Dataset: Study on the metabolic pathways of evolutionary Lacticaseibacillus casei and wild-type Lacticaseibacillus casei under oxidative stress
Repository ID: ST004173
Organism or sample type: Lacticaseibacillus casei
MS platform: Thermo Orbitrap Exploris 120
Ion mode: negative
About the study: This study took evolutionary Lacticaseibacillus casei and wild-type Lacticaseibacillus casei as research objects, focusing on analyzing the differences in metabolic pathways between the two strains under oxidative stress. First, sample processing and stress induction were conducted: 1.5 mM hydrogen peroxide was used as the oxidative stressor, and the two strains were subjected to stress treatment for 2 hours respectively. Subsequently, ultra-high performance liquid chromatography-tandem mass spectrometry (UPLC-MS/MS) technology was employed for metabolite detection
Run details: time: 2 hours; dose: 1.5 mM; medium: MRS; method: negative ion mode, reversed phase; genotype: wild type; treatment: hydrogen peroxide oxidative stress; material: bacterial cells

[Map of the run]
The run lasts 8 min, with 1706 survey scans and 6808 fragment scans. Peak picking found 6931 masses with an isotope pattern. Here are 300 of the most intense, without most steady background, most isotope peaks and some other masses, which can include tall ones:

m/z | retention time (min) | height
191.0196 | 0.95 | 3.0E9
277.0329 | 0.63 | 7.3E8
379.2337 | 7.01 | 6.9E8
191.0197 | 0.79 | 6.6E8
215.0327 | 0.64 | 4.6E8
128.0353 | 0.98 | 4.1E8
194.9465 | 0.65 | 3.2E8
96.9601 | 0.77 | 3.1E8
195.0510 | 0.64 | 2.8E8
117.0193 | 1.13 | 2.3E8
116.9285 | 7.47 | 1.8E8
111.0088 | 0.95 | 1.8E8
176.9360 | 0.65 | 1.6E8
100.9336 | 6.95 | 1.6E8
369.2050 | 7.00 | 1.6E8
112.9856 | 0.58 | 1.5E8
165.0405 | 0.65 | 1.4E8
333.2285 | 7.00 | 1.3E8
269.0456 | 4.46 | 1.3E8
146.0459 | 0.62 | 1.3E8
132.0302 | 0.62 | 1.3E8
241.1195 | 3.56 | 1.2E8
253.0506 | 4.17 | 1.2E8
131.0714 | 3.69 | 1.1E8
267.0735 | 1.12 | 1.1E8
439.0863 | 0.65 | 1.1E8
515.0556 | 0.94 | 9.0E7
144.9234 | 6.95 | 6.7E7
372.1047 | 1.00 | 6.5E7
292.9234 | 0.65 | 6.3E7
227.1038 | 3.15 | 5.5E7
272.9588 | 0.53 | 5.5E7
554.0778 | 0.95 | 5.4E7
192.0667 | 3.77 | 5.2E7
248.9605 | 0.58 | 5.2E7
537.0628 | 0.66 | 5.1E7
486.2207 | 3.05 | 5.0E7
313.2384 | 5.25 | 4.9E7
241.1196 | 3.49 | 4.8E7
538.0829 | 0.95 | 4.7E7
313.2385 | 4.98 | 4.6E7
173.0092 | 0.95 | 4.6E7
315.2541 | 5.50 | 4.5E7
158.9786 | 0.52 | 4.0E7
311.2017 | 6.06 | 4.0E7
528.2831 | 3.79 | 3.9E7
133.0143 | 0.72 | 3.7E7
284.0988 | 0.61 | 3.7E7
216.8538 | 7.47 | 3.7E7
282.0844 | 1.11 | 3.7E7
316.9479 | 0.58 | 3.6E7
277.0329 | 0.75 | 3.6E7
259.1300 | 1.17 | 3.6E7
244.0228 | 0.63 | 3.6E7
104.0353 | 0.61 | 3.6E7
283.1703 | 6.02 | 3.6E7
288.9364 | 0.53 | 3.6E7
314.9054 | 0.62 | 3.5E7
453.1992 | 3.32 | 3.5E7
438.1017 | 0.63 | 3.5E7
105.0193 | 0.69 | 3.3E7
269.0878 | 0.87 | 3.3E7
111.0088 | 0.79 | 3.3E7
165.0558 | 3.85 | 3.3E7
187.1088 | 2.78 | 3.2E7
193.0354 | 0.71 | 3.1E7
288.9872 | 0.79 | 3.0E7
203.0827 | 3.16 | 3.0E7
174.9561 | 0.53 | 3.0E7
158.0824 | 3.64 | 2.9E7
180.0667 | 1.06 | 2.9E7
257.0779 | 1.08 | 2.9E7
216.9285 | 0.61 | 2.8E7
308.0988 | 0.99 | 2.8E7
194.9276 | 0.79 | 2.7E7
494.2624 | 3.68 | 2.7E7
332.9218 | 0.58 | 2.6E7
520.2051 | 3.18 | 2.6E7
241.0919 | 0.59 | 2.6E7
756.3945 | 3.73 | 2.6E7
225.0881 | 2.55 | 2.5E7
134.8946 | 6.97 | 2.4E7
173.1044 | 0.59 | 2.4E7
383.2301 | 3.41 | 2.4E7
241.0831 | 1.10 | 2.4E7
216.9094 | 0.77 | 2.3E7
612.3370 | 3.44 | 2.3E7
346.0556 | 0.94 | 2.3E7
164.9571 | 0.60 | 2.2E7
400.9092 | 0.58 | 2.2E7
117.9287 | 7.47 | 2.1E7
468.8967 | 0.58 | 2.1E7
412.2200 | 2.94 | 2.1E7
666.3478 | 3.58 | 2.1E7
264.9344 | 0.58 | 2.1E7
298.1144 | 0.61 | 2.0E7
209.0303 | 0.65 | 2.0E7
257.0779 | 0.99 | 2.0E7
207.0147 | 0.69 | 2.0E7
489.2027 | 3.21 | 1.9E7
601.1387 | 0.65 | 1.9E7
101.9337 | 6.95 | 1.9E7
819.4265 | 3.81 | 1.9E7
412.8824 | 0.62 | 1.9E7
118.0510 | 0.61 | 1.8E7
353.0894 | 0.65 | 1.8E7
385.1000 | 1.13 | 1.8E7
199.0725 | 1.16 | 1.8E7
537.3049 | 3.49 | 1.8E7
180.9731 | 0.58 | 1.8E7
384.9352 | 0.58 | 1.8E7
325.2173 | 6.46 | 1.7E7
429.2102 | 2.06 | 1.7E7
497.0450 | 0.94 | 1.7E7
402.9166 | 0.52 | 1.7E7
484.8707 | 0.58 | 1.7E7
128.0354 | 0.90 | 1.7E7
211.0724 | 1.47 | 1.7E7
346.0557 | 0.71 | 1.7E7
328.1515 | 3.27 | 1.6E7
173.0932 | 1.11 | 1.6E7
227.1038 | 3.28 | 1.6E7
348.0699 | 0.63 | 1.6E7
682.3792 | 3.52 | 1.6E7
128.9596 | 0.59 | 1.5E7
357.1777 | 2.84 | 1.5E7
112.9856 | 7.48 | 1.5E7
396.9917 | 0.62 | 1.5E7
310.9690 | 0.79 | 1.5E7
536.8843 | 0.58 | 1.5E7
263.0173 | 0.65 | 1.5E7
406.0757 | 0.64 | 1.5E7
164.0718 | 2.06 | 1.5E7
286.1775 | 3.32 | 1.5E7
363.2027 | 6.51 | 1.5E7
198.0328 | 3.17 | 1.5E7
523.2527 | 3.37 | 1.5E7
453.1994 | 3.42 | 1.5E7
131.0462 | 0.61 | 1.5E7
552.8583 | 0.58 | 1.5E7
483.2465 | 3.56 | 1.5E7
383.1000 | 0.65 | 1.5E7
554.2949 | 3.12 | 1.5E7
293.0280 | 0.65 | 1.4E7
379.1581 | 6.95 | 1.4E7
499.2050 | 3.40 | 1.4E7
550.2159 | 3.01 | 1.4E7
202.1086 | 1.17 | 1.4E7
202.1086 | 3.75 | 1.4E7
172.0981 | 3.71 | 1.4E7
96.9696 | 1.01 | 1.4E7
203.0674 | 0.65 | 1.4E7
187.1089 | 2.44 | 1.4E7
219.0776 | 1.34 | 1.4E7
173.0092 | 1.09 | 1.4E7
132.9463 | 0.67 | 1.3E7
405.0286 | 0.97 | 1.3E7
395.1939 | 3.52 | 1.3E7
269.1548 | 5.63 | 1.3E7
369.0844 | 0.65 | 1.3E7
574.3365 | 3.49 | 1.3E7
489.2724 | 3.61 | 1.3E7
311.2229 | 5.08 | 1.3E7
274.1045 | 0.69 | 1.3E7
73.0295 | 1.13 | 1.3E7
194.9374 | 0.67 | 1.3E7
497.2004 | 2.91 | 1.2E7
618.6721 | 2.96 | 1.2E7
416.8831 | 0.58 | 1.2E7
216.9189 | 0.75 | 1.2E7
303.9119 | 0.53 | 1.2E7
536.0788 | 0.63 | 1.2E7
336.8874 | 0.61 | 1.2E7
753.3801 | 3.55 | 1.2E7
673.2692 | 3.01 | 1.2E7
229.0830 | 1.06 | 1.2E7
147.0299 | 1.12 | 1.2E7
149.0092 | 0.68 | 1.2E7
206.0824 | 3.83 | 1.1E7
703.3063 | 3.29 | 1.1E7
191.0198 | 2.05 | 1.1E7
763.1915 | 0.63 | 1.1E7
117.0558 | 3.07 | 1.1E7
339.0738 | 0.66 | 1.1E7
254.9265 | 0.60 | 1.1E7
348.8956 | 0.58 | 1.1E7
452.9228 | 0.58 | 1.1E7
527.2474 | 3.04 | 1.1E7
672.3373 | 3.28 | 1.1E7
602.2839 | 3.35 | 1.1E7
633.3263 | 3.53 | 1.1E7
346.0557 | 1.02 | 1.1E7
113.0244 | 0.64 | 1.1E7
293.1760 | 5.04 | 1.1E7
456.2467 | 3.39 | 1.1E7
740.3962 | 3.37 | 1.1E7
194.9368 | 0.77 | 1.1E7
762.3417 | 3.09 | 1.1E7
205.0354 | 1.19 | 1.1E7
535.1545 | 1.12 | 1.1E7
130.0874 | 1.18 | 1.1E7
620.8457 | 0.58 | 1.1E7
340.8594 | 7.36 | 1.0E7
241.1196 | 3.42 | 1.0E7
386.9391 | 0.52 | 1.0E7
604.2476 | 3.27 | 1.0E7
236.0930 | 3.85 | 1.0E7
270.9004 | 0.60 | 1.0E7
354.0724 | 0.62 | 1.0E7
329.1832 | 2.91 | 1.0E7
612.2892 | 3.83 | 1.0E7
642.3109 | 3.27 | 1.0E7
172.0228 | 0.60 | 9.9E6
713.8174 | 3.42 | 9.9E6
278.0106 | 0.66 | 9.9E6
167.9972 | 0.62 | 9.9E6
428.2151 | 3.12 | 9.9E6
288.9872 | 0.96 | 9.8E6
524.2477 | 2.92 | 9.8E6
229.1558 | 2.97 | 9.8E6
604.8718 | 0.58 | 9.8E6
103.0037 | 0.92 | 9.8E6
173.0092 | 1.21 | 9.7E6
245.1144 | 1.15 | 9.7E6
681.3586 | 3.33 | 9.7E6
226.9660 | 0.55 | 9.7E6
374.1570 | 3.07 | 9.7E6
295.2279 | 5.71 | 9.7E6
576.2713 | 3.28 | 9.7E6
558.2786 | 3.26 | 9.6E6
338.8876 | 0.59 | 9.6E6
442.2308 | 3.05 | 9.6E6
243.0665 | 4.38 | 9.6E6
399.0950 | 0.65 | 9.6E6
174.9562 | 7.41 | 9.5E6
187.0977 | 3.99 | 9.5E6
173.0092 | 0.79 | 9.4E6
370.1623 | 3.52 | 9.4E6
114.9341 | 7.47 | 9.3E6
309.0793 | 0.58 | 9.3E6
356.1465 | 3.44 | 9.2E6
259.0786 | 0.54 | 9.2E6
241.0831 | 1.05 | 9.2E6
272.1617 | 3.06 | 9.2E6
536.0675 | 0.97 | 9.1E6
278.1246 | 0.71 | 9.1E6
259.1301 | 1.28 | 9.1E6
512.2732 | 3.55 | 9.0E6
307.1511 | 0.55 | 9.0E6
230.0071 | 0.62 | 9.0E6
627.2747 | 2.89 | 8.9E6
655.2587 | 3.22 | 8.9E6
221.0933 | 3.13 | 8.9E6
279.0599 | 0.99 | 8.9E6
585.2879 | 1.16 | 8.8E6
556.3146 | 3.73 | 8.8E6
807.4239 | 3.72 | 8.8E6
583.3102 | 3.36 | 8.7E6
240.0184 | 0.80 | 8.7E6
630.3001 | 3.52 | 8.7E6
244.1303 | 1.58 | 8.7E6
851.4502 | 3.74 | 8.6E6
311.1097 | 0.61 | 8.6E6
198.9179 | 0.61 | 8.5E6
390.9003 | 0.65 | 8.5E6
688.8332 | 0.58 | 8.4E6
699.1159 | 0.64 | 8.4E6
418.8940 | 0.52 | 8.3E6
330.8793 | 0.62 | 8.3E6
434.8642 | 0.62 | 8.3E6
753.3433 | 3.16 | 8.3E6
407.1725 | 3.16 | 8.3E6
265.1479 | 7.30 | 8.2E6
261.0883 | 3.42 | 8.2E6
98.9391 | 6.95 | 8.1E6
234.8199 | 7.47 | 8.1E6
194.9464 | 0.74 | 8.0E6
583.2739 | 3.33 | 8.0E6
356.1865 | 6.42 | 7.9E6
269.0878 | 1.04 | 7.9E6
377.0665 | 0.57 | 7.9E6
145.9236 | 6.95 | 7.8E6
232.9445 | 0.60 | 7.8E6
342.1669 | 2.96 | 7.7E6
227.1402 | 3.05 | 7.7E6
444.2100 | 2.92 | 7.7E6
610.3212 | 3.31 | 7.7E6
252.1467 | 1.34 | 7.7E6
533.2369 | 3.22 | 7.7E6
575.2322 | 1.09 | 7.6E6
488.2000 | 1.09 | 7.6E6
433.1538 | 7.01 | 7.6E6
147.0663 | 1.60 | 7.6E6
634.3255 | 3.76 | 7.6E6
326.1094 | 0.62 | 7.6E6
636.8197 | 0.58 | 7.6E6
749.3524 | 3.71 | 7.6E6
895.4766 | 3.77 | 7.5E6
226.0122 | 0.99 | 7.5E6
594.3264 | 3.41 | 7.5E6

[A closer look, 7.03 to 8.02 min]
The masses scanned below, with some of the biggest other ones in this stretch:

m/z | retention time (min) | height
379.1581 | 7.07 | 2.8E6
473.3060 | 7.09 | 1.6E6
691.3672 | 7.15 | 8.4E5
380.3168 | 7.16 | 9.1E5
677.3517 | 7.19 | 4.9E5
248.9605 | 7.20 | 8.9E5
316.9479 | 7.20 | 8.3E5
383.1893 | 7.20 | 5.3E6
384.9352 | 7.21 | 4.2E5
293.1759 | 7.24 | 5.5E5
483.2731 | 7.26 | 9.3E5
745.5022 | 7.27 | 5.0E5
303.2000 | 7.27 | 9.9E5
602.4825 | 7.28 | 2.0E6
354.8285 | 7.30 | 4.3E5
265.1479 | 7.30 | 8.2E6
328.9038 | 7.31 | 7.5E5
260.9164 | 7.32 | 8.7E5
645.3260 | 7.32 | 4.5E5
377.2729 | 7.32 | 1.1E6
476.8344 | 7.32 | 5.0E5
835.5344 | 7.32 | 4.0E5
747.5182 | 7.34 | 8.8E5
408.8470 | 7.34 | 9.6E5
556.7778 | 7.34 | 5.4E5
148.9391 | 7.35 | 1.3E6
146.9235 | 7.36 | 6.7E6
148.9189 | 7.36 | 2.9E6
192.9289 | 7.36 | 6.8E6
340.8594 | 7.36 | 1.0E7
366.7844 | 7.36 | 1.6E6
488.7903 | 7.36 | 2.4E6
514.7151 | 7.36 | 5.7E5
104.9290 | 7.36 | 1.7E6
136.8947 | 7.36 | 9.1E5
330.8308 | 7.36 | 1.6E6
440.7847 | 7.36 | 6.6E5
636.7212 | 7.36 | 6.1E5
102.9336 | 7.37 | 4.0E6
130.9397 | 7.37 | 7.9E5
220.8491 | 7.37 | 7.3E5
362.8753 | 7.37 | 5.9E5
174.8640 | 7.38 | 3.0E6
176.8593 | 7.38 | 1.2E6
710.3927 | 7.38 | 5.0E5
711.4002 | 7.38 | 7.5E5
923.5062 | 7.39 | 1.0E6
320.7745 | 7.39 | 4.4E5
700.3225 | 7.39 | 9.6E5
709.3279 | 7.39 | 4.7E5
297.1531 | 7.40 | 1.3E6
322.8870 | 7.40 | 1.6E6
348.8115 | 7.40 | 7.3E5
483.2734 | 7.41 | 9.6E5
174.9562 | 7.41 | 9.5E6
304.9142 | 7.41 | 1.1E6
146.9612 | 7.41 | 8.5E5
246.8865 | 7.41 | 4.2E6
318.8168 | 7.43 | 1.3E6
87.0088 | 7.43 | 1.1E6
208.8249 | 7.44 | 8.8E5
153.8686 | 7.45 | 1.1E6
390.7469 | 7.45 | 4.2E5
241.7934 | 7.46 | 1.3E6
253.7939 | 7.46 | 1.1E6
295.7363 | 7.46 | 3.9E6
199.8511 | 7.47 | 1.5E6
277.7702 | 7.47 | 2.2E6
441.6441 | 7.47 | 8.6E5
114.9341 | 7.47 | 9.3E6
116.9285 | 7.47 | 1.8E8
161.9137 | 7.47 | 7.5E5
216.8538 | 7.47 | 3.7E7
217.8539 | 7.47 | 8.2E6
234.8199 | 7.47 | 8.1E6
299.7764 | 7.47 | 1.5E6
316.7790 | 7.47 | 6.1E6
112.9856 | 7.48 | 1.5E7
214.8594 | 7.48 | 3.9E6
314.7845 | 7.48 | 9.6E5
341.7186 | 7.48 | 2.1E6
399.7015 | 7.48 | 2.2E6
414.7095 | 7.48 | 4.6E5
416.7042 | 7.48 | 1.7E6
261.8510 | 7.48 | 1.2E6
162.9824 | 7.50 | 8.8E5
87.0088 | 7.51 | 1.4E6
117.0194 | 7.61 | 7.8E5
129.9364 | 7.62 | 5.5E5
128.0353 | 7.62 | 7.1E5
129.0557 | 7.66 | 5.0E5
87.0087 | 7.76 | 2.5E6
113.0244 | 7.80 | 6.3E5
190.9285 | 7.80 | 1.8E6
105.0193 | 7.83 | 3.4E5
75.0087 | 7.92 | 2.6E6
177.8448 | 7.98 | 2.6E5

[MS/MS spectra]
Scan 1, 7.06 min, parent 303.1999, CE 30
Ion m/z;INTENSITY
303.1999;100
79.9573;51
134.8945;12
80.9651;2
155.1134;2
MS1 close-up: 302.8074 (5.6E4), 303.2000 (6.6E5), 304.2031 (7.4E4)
Ion C16H31O3S-, likely [M-H]- of C16H32O3S; structure open. Estimated probability 0.99.

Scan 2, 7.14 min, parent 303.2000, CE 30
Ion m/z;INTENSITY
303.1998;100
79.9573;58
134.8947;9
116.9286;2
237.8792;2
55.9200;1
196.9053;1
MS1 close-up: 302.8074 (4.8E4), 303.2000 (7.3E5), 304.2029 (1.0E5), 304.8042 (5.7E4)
Ion C16H31O3S-, likely [M-H]- of C16H32O3S; structure open. Estimated probability 0.96. Class: Organic sulfonic acids and derivatives.
Structure candidates for C16H32O3S [M-H]-, most likely first:
- hexadec-2-ene-1-sulfonic acid, CCCCCCCCCCCCCC=CCS(=O)(=O)O: 0.44
- none of these: 0.56

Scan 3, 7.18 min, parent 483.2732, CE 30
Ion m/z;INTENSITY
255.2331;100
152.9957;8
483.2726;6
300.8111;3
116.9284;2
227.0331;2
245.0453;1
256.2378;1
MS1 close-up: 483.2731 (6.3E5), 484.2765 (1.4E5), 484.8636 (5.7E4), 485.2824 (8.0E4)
Level 3: LPG 16:0 | C22H45O9P | [M-H]-. The spectrum gives chain length, not branching or attachment site.
Peaks:
- 483.2726 precursor
- 255.2331 C16H31O2-
- 152.9957 C3H6O5P-

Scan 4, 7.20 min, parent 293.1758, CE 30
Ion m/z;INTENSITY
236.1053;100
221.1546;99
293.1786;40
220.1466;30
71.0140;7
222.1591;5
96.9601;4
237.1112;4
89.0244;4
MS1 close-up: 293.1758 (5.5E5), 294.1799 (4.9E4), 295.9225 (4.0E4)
Ion C17H25O4-; neutral C17H26O4, RDBE 5; structure open.
Peaks:
- 293.1786 precursor
- 236.1053 C13H16O4-•
- 221.1546 C14H21O2- (loss of C3H4O2)
- 220.1466 C14H20O2-•
- 71.0140 C3H3O2-

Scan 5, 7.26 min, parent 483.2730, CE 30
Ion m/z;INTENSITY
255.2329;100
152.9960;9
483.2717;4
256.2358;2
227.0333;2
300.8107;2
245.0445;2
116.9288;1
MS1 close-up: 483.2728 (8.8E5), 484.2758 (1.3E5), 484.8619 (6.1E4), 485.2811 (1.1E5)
Lipid: LPG 16:0 (C22H45O9P, [M-H]-).
Peaks:
- 483.2717 precursor
- 255.2329 C16H31O2-
- 152.9960 C3H6O5P-

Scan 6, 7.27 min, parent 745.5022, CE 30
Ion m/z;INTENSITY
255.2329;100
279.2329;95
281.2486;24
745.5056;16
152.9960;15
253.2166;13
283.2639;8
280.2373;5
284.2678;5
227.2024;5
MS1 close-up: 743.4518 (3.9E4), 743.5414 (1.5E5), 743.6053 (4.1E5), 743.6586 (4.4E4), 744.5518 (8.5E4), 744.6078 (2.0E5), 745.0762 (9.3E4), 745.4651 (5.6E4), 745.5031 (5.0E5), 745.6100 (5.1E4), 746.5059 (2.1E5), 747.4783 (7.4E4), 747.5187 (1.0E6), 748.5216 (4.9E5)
[M-H]- of PG 16:0_18:2, C40H75O10P (rule-based lipid annotation). Double-bond positions are not determined.
Peaks:
- 745.5056 precursor
- 283.2639 C18H35O2-
- 281.2486 C18H33O2-
- 279.2329 C18H31O2-
- 255.2329 C16H31O2-
- 253.2166 C16H29O2-
- 227.2024 C14H27O2-
- 152.9960 C3H6O5P-

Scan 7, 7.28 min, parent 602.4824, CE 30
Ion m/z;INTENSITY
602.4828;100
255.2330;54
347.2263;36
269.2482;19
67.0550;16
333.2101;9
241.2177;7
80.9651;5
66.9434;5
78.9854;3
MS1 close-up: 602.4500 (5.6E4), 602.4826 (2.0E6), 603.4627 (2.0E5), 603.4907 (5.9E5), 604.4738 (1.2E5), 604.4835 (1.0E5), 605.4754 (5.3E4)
Tentative composition C34H68NO5S-. Estimated probability 0.69.
Peaks:
- 602.4828 precursor
- 347.2263 C18H35O4S-
- 333.2101 C17H33O4S-
- 269.2482 C17H33O2-
- 255.2330 C16H31O2-
- 241.2177 C15H29O2-
- 80.9651 HO3S-
- 78.9854 CH3O2S-
- 67.0550 C5H7-

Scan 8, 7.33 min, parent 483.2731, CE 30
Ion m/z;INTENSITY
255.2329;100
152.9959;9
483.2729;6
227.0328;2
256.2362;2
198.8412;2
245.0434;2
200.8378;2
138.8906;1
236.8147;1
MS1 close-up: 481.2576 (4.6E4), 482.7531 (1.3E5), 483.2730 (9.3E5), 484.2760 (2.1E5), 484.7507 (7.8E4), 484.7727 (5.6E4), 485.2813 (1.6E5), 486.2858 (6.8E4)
Level 3: LPG 16:0 | C22H45O9P | [M-H]-.
Peaks:
- 483.2729 precursor
- 255.2329 C16H31O2-
- 152.9959 C3H6O5P-

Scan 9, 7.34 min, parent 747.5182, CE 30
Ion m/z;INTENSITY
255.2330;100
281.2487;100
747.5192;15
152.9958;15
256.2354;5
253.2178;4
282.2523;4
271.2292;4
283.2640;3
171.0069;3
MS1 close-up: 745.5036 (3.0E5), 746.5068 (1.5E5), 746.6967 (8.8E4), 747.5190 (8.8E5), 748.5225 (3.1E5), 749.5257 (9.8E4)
Level 3: PG 16:0_18:1 | C40H77O10P | [M-H]-. Double-bond positions are not determined.
Peaks:
- 747.5192 precursor
- 281.2487 C18H33O2-
- 255.2330 C16H31O2-
- 253.2178 C16H29O2-
- 152.9958 C3H6O5P-

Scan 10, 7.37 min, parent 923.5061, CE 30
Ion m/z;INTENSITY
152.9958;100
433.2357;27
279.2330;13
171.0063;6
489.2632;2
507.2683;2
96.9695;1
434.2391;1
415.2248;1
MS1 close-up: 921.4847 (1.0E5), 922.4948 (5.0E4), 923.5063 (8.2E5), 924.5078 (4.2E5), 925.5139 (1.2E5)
Lipid *OCC(O)COP(=O)(O)OCC(O)COP(=O)(O)OCC(O)CO* with * = 2 chains, 36:4 in total (C45H82O15P2, [M-H]-), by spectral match.
Peaks:
- 489.2632 C24H42O8P-
- 433.2357 C21H38O7P-
- 279.2330 C18H31O2-
- 171.0063 C3H8O6P-
- 152.9958 C3H6O5P-

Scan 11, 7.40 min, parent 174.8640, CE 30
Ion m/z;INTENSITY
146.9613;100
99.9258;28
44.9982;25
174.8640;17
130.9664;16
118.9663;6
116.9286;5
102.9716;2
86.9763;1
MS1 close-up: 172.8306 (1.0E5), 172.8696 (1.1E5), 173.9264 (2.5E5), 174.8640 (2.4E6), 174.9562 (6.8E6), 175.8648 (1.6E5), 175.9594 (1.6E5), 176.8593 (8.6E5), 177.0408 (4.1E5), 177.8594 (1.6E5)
Likely inorganic or metal-containing ion. Estimated probability 0.80. The spectrum may be mixed.

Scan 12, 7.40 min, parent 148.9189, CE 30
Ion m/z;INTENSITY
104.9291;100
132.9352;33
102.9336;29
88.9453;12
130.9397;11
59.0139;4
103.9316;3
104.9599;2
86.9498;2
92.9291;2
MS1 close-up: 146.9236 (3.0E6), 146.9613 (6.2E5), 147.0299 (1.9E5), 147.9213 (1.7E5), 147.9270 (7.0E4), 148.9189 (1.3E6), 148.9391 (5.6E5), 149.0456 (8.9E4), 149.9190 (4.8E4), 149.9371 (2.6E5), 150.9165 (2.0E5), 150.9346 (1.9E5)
Likely inorganic or metal-containing ion. Estimated probability 0.80.

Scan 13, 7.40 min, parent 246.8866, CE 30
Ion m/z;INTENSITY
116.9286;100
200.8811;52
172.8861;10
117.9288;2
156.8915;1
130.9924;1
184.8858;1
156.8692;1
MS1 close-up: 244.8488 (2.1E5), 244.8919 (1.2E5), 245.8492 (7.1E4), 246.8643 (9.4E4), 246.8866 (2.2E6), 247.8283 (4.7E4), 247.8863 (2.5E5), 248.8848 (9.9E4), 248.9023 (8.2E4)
Likely inorganic or metal-containing ion. Estimated probability 0.80.

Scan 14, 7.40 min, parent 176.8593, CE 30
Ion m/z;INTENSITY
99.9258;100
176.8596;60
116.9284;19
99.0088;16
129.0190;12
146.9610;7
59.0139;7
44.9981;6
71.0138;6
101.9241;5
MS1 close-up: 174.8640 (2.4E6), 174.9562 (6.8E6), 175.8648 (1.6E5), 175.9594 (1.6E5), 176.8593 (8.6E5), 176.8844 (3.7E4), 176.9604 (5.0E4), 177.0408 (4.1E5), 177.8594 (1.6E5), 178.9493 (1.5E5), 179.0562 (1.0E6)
Formula: undetermined. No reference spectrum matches.

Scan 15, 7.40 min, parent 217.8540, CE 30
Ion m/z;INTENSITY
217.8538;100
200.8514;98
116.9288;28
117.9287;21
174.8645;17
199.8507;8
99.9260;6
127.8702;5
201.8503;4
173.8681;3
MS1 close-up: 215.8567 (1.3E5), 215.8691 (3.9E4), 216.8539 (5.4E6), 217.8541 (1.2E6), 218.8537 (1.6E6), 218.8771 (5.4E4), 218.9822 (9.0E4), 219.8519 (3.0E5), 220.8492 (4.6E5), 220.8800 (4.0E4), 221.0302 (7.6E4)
Likely inorganic or metal-containing ion. Estimated probability 0.80.

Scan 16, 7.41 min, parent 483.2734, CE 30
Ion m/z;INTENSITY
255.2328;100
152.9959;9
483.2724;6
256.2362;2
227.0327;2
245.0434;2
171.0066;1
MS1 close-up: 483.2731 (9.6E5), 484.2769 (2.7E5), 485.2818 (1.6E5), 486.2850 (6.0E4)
Lipid: LPG 16:0 (C22H45O9P, [M-H]-). Branching and the place of the chain on the backbone are not determined.
Peaks:
- 483.2724 precursor
- 255.2328 C16H31O2-
- 152.9959 C3H6O5P-

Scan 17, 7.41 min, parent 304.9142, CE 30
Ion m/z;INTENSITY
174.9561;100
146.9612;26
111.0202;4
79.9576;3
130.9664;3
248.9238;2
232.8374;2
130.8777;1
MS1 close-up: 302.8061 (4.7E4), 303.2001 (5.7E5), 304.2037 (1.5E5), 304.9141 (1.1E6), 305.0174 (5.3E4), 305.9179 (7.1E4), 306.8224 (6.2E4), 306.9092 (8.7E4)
Likely inorganic or metal-containing ion. A better scan would help confirm this. Estimated probability 0.78.

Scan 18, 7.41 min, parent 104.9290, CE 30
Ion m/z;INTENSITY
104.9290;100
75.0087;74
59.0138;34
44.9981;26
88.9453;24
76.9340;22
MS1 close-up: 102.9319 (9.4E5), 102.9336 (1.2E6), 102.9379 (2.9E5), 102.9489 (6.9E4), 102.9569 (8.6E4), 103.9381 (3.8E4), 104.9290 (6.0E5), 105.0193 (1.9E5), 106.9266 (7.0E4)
Likely inorganic or metal-containing ion. A better scan would help confirm this. Estimated probability 0.78.

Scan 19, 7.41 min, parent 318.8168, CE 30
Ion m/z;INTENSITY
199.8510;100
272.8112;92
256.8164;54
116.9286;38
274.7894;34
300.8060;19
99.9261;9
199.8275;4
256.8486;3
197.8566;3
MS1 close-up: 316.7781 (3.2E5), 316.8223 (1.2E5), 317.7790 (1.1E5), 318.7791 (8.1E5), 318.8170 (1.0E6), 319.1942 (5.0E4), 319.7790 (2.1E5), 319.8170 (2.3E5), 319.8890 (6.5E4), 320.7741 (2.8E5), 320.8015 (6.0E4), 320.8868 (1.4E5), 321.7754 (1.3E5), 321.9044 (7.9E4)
Likely inorganic or metal-containing ion. Estimated probability 0.80.

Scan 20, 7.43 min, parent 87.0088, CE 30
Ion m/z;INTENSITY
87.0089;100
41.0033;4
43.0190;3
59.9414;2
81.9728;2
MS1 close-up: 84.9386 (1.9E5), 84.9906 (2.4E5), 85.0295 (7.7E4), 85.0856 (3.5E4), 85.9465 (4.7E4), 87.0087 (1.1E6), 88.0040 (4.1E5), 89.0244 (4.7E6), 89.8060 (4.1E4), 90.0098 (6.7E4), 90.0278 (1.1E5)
The ion is C3H3O3-. Estimated probability 1.00.
Peaks:
- 87.0089 precursor
- 43.0190 C2H3O- (loss of CO2)
- 41.0033 C2HO- (loss of CH2O2)

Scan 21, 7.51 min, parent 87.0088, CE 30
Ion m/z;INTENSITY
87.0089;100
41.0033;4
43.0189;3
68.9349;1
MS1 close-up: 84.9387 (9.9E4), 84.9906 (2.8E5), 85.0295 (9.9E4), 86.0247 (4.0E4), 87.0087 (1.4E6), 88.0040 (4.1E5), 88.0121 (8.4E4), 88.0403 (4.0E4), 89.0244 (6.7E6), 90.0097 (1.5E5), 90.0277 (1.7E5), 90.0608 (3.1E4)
The ion is C3H3O3-. Estimated probability 1.00.
Peaks:
- 87.0089 precursor
- 43.0189 C2H3O- (loss of CO2)
- 41.0033 C2HO- (loss of CH2O2)

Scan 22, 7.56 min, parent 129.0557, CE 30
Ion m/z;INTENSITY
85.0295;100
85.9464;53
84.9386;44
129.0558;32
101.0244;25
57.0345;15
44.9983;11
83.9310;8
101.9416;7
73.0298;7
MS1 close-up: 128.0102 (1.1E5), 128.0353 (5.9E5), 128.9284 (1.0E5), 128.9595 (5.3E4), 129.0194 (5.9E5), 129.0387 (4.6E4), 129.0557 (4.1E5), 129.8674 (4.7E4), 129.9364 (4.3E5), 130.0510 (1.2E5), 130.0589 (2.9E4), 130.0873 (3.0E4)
The ion is C6H9O3-. Estimated probability 0.99.
Peaks:
- 129.0558 precursor
- 101.0244 C4H5O3- (loss of C2H4)
- 85.0295 C4H5O2- (loss of C2H4O)
- 73.0298 C3H5O2- (loss of C3H4O)
- 57.0345 C3H5O- (loss of C3H4O2)
- 44.9983 CHO2- (loss of C5H8O)

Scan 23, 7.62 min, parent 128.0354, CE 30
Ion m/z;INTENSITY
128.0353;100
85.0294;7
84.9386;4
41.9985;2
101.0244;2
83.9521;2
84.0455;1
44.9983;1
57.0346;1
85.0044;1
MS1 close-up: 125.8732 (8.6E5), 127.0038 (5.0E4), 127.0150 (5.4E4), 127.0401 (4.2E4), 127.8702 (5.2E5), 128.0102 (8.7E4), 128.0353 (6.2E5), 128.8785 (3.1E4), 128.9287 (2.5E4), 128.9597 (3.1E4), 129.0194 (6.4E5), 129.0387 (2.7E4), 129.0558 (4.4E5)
The ion is C5H6NO3-. Estimated probability 0.98.
Peaks:
- 128.0353 precursor
- 101.0244 C4H5O3- (loss of HCN)
- 85.0294 C4H5O2- (loss of HNCO)
- 84.0455 C4H6NO- (loss of CO2)
- 57.0346 C3H5O- (loss of C2HNO2)
- 44.9983 CHO2- (loss of C4H5NO)
- 41.9985 CNO- (loss of C4H6O2)

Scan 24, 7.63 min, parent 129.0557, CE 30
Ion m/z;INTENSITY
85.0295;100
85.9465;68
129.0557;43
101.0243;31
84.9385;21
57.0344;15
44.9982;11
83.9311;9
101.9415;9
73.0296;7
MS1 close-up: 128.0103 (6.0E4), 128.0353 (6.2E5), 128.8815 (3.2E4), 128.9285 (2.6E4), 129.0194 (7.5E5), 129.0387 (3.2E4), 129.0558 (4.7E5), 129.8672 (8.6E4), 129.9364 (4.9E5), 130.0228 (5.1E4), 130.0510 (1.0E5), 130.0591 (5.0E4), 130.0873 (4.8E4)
The ion is C6H9O3-. Estimated probability 1.00.
Peaks:
- 129.0557 precursor
- 101.0243 C4H5O3- (loss of C2H4)
- 85.0295 C4H5O2- (loss of C2H4O)
- 73.0296 C3H5O2- (loss of C3H4O)
- 57.0344 C3H5O- (loss of C3H4O2)
- 44.9982 CHO2- (loss of C5H8O)

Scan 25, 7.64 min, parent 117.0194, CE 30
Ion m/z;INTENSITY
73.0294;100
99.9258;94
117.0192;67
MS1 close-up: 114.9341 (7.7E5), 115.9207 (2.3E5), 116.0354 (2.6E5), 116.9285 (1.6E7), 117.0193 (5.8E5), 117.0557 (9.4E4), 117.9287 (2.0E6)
The ion is C4H5O4-. Estimated probability 1.00.
Peaks:
- 117.0192 precursor
- 73.0294 C3H5O2- (loss of CO2)

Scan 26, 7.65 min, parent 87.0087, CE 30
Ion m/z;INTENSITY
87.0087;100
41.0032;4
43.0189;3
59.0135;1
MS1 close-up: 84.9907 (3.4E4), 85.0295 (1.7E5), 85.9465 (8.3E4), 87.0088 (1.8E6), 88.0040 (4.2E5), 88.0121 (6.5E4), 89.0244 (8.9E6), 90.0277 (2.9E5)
The ion is C3H3O3-. Estimated probability 1.00.
Peaks:
- 87.0087 precursor
- 59.0135 C2H3O2- (loss of CO)
- 43.0189 C2H3O- (loss of CO2)
- 41.0032 C2HO- (loss of CH2O2)

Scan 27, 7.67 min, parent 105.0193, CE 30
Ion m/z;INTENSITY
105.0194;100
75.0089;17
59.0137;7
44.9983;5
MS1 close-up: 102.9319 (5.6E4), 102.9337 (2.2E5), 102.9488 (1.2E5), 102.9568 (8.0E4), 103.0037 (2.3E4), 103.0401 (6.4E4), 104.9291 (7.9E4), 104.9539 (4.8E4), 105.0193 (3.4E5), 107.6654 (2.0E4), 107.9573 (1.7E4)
The ion is C3H5O4-. Estimated probability 1.00.
Peaks:
- 105.0194 precursor
- 75.0089 C2H3O3- (loss of CH2O)
- 59.0137 C2H3O2- (loss of CH2O2)
- 44.9983 CHO2- (loss of C2H4O2)

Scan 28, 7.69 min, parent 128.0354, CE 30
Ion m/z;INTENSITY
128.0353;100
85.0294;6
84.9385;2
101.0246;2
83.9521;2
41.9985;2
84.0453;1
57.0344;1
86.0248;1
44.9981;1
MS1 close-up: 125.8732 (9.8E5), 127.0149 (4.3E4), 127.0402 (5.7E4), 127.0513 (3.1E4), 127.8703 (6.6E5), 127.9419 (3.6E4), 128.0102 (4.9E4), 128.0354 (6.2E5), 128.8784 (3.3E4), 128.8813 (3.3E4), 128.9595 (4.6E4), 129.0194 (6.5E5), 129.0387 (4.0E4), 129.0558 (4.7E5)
The ion is C5H6NO3-. Estimated probability 1.00.
Peaks:
- 128.0353 precursor
- 101.0246 C4H5O3- (loss of HCN)
- 86.0248 C3H4NO2- (loss of C2H2O)
- 85.0294 C4H5O2- (loss of HNCO)
- 84.0453 C4H6NO- (loss of CO2)
- 57.0344 C3H5O- (loss of C2HNO2)
- 44.9981 CHO2- (loss of C4H5NO)
- 41.9985 CNO- (loss of C4H6O2)

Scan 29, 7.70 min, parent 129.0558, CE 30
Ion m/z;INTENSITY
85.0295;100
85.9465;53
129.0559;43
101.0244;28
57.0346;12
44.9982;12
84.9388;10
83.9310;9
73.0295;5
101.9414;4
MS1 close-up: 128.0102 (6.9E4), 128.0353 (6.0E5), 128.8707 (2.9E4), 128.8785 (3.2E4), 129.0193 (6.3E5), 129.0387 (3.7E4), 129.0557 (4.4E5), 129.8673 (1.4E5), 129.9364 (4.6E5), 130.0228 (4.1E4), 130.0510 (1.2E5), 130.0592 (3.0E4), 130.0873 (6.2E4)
The ion is C6H9O3-. Estimated probability 1.00.
Peaks:
- 129.0559 precursor
- 101.0244 C4H5O3- (loss of C2H4)
- 85.0295 C4H5O2- (loss of C2H4O)
- 73.0295 C3H5O2- (loss of C3H4O)
- 57.0346 C3H5O- (loss of C3H4O2)
- 44.9982 CHO2- (loss of C5H8O)

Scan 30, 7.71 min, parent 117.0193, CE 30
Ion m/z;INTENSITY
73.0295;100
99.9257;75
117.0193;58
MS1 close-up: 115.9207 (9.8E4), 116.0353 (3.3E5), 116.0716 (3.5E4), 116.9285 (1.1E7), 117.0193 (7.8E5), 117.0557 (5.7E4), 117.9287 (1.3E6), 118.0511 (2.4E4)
The ion is C4H5O4-. Estimated probability 1.00.
Peaks:
- 117.0193 precursor
- 73.0295 C3H5O2- (loss of CO2)

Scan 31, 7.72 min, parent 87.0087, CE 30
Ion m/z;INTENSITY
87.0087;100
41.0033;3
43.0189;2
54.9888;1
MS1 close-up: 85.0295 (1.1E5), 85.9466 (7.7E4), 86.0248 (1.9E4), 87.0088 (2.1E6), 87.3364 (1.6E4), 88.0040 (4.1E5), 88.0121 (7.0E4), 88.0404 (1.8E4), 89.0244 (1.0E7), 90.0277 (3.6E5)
The ion is C3H3O3-. Estimated probability 1.00.
Peaks:
- 87.0087 precursor
- 43.0189 C2H3O- (loss of CO2)
- 41.0033 C2HO- (loss of CH2O2)

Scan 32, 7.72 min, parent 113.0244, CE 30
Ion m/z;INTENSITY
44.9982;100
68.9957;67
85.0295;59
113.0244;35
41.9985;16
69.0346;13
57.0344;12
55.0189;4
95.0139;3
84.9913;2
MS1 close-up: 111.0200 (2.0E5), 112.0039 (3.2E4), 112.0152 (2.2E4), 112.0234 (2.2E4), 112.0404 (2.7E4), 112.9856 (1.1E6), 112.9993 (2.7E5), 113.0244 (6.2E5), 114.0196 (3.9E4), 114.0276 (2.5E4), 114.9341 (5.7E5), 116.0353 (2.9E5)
The ion is C5H5O3-. Estimated probability 0.97.
Peaks:
- 113.0244 precursor
- 85.0295 C4H5O2- (loss of CO)
- 69.0346 C4H5O- (loss of CO2)
- 57.0344 C3H5O- (loss of C2O2)
- 55.0189 C3H3O- (loss of C2H2O2)
- 44.9982 CHO2- (loss of C4H4O)

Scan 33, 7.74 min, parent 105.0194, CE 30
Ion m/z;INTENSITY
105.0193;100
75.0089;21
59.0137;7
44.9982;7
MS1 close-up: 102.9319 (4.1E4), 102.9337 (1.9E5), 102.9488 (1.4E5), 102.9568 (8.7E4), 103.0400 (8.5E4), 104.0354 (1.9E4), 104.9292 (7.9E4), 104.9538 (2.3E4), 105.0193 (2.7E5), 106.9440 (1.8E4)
The ion is C3H5O4-. Estimated probability 1.00.
Peaks:
- 105.0193 precursor
- 75.0089 C2H3O3- (loss of CH2O)
- 59.0137 C2H3O2- (loss of CH2O2)
- 44.9982 CHO2- (loss of C2H4O2)

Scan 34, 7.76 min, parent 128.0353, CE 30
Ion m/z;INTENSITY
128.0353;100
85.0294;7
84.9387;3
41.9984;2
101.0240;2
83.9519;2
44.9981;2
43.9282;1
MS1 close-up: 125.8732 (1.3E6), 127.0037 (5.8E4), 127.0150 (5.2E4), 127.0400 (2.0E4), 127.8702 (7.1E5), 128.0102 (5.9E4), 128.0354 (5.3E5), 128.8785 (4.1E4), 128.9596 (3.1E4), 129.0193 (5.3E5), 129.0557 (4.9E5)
The ion is C5H6NO3-. Estimated probability 1.00.
Peaks:
- 128.0353 precursor
- 101.0240 C4H5O3- (loss of HCN)
- 85.0294 C4H5O2- (loss of HNCO)
- 44.9981 CHO2- (loss of C4H5NO)
- 41.9984 CNO- (loss of C4H6O2)

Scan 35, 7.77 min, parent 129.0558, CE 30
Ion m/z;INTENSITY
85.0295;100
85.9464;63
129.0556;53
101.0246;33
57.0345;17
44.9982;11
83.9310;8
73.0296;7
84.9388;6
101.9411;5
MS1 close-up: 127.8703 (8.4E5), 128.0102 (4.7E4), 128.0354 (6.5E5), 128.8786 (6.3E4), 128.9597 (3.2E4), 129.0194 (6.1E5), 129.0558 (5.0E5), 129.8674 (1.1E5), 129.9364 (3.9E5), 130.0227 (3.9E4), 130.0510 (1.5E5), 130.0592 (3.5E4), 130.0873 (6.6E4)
The ion is C6H9O3-. Estimated probability 1.00.
Peaks:
- 129.0556 precursor
- 101.0246 C4H5O3- (loss of C2H4)
- 85.0295 C4H5O2- (loss of C2H4O)
- 73.0296 C3H5O2- (loss of C3H4O)
- 57.0345 C3H5O- (loss of C3H4O2)
- 44.9982 CHO2- (loss of C5H8O)

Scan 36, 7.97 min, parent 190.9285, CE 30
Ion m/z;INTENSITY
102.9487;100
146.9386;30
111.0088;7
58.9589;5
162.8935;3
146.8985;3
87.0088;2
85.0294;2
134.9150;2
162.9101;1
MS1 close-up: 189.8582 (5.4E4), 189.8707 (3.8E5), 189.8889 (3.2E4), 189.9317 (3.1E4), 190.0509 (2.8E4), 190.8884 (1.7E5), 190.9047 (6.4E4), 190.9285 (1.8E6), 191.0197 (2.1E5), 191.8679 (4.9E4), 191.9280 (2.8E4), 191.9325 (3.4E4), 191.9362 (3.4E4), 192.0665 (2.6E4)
Likely inorganic or metal-containing ion. Estimated probability 0.80.

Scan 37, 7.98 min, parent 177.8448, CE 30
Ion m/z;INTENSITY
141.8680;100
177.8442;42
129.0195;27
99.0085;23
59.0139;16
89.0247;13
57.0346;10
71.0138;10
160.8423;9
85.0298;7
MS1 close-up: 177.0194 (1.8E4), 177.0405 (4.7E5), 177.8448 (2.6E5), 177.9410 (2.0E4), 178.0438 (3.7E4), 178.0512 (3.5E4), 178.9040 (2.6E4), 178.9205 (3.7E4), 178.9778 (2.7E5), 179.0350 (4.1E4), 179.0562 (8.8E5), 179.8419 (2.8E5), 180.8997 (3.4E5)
Mass differences fit HCl to 141.8680. Formula: undetermined. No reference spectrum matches.

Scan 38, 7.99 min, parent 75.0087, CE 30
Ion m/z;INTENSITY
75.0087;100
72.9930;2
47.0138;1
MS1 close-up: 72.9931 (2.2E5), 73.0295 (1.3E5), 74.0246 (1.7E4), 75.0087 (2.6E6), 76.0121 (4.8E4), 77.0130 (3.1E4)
The ion is C2H3O3-. May be an in-source fragment.

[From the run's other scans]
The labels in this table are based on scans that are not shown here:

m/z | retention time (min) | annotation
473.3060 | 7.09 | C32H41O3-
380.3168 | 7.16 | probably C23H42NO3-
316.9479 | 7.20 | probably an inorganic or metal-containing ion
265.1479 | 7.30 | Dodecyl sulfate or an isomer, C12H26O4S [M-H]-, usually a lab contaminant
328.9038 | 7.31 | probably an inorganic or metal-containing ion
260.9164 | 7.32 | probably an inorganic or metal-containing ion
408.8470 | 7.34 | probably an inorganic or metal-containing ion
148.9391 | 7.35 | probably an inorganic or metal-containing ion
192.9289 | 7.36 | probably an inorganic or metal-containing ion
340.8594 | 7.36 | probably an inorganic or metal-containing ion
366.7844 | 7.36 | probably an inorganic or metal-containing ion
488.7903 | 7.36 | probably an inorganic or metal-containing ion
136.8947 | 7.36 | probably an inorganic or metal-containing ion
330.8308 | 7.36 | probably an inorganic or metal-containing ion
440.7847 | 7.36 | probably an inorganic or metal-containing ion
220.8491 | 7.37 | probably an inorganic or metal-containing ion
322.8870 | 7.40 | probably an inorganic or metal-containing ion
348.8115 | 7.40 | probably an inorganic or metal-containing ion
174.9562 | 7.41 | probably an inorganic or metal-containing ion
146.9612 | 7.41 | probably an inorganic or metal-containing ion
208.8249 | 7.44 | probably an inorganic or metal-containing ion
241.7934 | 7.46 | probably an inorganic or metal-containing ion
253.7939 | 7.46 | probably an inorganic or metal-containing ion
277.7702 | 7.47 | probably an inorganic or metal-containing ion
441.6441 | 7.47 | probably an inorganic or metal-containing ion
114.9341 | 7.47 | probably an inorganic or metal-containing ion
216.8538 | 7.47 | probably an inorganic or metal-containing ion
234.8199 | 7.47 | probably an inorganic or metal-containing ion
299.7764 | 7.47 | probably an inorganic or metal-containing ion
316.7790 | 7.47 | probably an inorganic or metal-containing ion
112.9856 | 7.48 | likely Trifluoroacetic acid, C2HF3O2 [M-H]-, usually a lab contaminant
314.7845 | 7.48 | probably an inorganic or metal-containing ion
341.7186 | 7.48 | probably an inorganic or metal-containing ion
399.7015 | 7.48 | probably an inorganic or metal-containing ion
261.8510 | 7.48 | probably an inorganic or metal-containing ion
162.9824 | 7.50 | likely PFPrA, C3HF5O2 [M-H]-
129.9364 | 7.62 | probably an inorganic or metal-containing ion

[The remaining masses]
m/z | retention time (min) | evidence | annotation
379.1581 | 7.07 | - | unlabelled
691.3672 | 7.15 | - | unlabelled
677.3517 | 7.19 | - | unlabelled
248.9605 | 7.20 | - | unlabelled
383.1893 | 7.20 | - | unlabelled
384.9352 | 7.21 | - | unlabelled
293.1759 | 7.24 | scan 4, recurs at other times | C17H25O4- (perhaps background, or a peak's tail)
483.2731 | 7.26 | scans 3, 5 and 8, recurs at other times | LPG 16:0, C22H45O9P [M-H]- (perhaps background, or a peak's tail)
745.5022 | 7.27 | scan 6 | PG 16:0_18:2 or its isomer BMP, C40H75O10P [M-H]-
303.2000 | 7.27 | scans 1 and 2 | probably C16H32O3S [M-H]-
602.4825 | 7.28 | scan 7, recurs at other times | tentatively C34H68NO5S- (perhaps background, or a peak's tail)
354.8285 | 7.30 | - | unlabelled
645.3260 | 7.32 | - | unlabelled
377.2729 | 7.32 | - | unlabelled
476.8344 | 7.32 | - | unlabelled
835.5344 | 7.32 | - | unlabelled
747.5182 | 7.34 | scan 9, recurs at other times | PG 16:0_18:1 or its isomer BMP, C40H77O10P [M-H]- (perhaps background, or a peak's tail)
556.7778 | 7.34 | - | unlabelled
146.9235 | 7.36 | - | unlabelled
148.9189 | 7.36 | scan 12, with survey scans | probably an isotope peak of 146.9235
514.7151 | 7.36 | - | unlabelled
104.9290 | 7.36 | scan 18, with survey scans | probably an isotope peak of 102.9336
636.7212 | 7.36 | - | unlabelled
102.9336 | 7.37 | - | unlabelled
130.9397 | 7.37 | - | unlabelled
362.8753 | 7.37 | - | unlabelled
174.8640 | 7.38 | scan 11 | probably an inorganic or metal-containing ion
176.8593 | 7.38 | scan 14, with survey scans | probably an isotope peak of 174.8640
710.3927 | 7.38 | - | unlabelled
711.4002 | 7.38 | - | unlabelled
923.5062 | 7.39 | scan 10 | probably C45H82O15P2 [M-H]-
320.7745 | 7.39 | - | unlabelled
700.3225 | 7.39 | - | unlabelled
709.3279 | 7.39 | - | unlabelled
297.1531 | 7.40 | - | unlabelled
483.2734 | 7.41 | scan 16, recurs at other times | LPG 16:0, C22H45O9P [M-H]- (perhaps background, or a peak's tail)
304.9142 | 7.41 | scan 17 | probably an inorganic or metal-containing ion
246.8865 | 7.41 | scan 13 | probably an inorganic or metal-containing ion
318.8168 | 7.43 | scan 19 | probably an inorganic or metal-containing ion
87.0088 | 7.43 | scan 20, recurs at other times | C3H3O3- (perhaps background, or a peak's tail)
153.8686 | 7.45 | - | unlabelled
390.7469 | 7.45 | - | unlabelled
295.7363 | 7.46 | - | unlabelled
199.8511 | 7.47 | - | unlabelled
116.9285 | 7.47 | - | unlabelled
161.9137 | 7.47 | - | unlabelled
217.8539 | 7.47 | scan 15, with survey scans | probably an isotope peak of 216.8538
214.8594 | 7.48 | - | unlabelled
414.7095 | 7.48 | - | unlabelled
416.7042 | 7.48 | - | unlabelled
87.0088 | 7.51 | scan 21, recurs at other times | C3H3O3- (perhaps background, or a peak's tail)
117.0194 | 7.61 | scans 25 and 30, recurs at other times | C4H5O4- (perhaps background, or a peak's tail)
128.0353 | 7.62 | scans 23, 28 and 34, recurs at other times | C5H6NO3- (perhaps background, or a peak's tail)
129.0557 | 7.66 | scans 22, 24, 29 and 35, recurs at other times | C6H9O3- (perhaps background, or a peak's tail)
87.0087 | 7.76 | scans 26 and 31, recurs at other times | C3H3O3- (perhaps background, or a peak's tail)
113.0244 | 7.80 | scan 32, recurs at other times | C5H5O3- (perhaps background, or a peak's tail)
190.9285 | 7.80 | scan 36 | probably an inorganic or metal-containing ion
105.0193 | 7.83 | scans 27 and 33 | C3H5O4-
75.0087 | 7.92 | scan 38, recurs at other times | probably C2H3O3- (perhaps background, or a peak's tail)
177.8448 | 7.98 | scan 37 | unlabelled